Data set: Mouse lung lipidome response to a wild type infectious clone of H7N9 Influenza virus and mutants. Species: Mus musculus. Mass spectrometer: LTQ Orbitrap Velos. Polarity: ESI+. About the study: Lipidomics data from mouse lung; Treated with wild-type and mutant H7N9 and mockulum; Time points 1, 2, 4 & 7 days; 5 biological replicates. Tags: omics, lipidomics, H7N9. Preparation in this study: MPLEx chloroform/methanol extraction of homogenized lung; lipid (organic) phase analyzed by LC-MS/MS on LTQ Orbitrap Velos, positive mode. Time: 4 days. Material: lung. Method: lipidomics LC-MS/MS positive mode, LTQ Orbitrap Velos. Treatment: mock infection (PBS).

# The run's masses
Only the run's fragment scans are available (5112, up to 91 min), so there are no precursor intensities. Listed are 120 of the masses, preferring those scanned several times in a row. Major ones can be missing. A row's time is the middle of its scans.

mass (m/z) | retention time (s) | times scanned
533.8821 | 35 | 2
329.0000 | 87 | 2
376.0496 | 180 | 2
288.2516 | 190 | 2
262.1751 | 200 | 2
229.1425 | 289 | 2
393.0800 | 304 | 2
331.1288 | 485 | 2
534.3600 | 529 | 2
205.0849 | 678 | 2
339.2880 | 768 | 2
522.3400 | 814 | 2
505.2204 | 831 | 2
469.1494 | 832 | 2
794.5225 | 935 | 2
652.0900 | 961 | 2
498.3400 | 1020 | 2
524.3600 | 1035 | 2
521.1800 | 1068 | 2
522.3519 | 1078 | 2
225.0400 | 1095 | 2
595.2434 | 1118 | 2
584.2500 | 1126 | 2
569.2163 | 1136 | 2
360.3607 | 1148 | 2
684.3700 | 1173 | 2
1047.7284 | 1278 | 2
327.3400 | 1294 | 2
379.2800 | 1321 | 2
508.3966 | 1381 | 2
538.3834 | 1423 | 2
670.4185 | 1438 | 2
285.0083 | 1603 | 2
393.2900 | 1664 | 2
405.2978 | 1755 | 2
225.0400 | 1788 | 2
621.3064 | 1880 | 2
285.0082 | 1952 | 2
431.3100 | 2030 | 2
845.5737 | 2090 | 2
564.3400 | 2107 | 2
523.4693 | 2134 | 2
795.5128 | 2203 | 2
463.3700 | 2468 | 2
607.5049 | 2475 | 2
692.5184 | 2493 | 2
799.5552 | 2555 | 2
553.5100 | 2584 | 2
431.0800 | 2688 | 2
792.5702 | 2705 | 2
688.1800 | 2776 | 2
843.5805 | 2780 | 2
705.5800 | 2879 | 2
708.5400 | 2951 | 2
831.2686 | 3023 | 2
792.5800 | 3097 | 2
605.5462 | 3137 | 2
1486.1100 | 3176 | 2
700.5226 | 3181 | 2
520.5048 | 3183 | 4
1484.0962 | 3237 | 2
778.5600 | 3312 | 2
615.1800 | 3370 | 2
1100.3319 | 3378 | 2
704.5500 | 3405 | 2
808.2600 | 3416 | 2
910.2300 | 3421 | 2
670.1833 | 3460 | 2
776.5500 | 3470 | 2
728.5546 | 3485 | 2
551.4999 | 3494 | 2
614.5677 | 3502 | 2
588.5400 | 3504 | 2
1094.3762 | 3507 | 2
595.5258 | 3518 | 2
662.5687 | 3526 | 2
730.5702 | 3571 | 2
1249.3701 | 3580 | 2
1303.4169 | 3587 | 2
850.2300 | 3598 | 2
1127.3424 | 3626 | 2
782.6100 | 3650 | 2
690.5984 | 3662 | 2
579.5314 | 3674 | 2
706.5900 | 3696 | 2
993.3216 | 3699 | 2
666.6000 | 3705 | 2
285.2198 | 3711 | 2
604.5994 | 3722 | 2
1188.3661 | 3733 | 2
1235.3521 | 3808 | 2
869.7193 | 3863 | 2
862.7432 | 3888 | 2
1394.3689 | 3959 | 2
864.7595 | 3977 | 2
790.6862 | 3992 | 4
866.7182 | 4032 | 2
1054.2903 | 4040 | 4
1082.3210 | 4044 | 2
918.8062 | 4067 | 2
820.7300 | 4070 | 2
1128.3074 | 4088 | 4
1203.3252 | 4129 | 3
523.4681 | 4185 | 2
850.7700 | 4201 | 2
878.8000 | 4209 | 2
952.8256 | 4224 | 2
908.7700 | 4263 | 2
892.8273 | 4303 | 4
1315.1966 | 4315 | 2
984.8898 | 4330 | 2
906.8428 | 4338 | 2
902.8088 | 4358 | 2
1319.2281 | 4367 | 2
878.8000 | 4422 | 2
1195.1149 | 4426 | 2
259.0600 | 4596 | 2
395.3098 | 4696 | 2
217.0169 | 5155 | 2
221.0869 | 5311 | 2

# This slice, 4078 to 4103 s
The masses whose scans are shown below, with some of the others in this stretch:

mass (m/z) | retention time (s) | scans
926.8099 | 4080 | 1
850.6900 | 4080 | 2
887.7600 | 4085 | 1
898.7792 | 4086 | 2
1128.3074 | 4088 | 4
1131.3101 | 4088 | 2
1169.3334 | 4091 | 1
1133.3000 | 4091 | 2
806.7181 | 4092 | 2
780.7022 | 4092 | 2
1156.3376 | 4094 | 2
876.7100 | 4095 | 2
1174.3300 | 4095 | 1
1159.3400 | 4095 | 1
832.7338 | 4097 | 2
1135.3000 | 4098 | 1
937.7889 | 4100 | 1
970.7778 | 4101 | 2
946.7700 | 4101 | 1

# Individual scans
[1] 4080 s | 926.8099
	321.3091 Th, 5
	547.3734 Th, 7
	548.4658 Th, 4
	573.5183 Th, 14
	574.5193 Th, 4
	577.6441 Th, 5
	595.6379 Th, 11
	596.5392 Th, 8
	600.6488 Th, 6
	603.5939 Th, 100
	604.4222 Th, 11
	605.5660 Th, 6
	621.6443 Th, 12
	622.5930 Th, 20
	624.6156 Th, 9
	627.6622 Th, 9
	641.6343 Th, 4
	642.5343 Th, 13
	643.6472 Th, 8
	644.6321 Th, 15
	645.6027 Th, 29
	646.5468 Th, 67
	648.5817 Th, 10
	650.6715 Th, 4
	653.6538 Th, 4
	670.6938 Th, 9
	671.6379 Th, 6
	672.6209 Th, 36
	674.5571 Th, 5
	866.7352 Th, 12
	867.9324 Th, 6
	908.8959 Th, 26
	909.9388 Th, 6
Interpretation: Ion formula probably C59H108NO6+.
Peak assignments:
548.4658: C34H62NO4+
595.6379: C40H83O2+
596.5392: C40H70NO2+
605.5660: C43H73O+
644.6321: C43H82NO2+
648.5817: C45H76O2+•
653.6538: C46H85O+
866.7352: C56H98O6+•

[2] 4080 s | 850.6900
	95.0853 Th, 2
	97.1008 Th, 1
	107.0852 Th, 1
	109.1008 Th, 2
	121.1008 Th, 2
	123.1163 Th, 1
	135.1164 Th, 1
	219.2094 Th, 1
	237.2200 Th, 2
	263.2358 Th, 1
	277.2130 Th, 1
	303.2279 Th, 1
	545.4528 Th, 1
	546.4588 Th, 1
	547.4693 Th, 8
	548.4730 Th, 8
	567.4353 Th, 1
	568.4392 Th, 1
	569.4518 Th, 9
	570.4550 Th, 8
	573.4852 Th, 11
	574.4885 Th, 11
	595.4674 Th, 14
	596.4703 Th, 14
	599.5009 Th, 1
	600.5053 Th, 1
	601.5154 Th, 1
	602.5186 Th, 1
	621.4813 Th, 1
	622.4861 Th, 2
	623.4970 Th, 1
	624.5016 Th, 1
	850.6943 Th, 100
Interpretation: Ion formula probably C53H94NaO6+. The selected precursor is its M+1 isotope peak.

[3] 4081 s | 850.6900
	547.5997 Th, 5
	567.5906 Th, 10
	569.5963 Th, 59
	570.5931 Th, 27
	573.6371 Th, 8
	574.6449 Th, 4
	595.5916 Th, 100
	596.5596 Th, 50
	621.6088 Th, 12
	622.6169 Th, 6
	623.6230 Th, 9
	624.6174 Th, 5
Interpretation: Ion formula probably C53H94NaO6+. The selected precursor is its M+1 isotope peak.

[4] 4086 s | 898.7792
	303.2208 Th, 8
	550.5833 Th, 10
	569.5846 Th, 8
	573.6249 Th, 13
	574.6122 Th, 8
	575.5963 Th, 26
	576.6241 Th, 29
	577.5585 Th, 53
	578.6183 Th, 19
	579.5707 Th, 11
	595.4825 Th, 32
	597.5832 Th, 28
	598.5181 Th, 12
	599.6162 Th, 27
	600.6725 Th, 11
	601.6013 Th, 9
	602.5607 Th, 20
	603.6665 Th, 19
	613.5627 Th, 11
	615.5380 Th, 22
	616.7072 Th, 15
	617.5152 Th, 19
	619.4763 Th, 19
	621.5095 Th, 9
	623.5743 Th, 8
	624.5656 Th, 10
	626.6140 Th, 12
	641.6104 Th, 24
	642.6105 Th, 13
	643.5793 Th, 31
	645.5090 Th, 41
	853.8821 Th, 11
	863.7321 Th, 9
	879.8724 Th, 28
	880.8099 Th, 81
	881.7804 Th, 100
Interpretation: Ion formula probably C57H104NO6+. Class: Glycerolipids.
Peak assignments:
569.5846: C37H77O3+
577.5585: C41H71N+•
578.6183: C39H80NO+
579.5707: C38H75O3+
597.5832: C41H75NO+•
598.5181: C39H68NO3+
602.5607: C40H74O3+•
619.4763: C37H65NO6+•
623.5743: C43H75O2+
641.6104: C43H79NO2+•
645.5090: C40H69O6+
881.7804: C57H103NO5+•

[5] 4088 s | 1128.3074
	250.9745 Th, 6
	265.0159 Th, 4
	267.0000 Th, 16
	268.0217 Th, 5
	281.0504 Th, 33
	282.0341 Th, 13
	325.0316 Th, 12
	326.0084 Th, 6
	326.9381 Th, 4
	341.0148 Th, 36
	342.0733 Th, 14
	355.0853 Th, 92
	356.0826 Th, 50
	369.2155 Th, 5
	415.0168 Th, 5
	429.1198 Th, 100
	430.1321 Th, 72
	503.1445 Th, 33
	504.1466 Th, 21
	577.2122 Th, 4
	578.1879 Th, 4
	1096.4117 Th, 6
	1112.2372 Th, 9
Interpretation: Reads as siloxane background ion. A better scan would help confirm this.

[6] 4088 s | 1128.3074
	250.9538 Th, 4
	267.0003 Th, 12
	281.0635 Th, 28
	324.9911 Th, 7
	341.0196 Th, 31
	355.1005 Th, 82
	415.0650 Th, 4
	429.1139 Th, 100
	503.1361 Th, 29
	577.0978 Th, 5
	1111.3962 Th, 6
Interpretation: Reads as siloxane background ion. A better scan would help confirm this.

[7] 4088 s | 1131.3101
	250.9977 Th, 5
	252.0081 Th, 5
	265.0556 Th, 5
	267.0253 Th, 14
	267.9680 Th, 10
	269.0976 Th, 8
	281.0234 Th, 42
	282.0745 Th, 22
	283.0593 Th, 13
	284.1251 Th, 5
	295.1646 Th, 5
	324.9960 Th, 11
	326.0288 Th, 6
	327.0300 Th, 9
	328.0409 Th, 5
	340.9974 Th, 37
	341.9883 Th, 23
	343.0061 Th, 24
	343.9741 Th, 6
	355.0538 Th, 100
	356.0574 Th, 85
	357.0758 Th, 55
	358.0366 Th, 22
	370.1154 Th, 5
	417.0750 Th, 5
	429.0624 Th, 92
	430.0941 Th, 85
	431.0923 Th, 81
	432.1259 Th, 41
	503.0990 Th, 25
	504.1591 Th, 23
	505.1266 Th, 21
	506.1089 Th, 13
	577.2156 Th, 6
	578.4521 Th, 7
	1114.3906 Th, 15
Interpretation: Ion formula probably C50H60NaO28+.
Peak assignments:
265.0556: C9H13O9+
267.0253: C13H8NaO5+
269.0976: C11H18NaO6+
283.0593: C16H11O5+
295.1646: C18H24NaO2+
327.0300: C11H12NaO10+
340.9974: C9H9O14+
357.0758: C22H13O5+
431.0923: C19H20NaO10+
432.1259: C18H24O12+•
505.1266: C31H21O7+

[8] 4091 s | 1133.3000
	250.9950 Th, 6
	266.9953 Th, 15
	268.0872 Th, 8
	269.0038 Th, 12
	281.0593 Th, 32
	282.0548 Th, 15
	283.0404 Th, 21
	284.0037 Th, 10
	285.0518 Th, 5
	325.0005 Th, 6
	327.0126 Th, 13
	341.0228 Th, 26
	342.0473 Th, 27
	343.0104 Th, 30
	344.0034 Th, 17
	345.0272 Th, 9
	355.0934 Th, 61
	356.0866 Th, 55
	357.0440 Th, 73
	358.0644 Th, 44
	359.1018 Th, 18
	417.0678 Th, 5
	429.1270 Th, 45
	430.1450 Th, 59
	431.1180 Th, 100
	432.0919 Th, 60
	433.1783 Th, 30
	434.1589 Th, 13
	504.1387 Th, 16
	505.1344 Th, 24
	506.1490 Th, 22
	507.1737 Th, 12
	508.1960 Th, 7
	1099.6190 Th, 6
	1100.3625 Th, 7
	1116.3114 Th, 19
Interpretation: Reads as siloxane background ion. A better scan would help confirm this.

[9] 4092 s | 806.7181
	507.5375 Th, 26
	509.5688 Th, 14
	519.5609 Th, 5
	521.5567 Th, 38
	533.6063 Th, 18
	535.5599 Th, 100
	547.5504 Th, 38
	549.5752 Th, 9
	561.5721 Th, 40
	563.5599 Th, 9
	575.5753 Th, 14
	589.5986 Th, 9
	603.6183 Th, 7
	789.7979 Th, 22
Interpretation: Composition C50H96NO6+; not identified further. A better scan would help confirm this.

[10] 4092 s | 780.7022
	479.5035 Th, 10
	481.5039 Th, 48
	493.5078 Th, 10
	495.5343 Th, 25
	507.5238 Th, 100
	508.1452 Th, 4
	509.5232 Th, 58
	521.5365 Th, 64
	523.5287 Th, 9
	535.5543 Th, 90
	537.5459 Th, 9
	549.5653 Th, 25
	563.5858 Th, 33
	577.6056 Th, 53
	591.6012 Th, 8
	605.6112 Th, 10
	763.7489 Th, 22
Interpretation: Composition C48H94NO6+; not identified further. A better scan would help confirm this.

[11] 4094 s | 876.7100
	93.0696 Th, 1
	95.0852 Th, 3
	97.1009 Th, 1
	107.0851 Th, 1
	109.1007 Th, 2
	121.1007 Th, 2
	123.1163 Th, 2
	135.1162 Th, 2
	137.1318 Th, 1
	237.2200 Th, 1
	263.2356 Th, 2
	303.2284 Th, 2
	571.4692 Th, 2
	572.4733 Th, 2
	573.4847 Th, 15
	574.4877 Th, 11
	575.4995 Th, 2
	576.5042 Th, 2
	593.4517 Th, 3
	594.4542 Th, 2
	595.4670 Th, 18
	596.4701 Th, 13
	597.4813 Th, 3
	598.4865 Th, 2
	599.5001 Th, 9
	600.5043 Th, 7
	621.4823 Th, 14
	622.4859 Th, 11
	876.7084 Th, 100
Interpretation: Ion formula probably C55H96NaO6+.

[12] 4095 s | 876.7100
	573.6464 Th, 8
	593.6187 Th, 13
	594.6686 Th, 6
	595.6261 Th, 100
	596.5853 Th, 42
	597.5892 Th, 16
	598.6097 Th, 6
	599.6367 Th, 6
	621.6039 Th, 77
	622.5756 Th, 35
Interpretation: Ion formula probably C55H96NaO6+. The selected precursor is its M+1 isotope peak.

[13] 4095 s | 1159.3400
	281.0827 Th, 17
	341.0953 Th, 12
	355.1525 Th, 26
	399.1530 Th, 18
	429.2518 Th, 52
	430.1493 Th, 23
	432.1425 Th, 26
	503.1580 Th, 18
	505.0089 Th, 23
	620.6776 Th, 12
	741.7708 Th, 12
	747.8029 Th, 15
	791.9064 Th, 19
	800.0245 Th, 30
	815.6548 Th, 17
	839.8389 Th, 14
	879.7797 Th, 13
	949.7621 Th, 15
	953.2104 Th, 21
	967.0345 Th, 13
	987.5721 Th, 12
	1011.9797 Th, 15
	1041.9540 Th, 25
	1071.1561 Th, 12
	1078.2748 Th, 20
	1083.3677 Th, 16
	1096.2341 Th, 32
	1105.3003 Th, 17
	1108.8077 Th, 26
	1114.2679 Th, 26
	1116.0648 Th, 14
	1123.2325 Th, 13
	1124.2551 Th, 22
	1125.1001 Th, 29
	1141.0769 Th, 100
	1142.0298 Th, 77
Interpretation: Ion formula probably C52H64NaO28+.

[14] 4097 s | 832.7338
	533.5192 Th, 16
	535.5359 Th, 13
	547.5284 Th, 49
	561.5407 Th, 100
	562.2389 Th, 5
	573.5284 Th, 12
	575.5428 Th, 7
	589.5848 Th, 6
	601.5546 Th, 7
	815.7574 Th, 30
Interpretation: Ion formula probably C52H98NO6+.

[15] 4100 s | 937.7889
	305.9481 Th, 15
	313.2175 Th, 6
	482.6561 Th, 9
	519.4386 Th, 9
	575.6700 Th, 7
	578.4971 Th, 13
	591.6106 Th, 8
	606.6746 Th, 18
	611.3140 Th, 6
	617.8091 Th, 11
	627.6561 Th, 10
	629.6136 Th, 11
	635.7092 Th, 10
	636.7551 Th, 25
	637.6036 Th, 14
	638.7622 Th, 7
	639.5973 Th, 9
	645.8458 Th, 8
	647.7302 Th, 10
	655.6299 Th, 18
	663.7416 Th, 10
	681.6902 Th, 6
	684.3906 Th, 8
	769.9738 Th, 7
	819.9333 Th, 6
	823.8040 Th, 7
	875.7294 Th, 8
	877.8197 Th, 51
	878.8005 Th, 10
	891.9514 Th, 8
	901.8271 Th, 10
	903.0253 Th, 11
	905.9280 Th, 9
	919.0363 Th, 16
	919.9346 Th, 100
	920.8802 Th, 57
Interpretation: Ion formula probably C59H105N2O6+. This ion alone may not settle the call.

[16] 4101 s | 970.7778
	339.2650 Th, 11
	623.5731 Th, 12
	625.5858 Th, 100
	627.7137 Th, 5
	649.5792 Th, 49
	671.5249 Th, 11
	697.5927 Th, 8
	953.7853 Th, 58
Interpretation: Ion formula probably C63H104NO6+. A better scan would help confirm this.

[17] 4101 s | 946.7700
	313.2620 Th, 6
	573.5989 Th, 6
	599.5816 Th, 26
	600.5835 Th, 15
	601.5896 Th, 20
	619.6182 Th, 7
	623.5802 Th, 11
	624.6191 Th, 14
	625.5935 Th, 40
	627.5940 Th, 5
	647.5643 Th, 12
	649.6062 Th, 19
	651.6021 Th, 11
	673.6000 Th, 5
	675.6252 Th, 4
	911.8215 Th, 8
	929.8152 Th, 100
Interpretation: Ion formula probably C61H102NO6+. The selected precursor is its M+2 isotope peak.

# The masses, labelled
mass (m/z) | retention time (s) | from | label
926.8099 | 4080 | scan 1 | tentatively C59H108NO6+
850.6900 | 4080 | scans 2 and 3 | perhaps an isotope peak of C53H94NaO6+
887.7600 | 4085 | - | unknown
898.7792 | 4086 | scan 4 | tentatively C57H104NO6+
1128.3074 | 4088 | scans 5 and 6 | probably a siloxane background ion
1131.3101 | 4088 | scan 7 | tentatively C50H60NaO28+
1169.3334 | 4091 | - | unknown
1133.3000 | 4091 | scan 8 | probably a siloxane background ion
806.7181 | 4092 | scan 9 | probably C50H96NO6+
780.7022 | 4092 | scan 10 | probably C48H94NO6+
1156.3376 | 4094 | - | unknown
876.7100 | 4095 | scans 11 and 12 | perhaps an isotope peak of C55H96NaO6+
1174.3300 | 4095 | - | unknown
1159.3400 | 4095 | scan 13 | tentatively C52H64NaO28+
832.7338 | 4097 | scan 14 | tentatively C52H98NO6+
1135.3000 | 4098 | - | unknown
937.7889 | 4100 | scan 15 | tentatively C59H105N2O6+
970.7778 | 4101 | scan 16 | tentatively C63H104NO6+
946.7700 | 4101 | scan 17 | perhaps an isotope peak of C61H102NO6+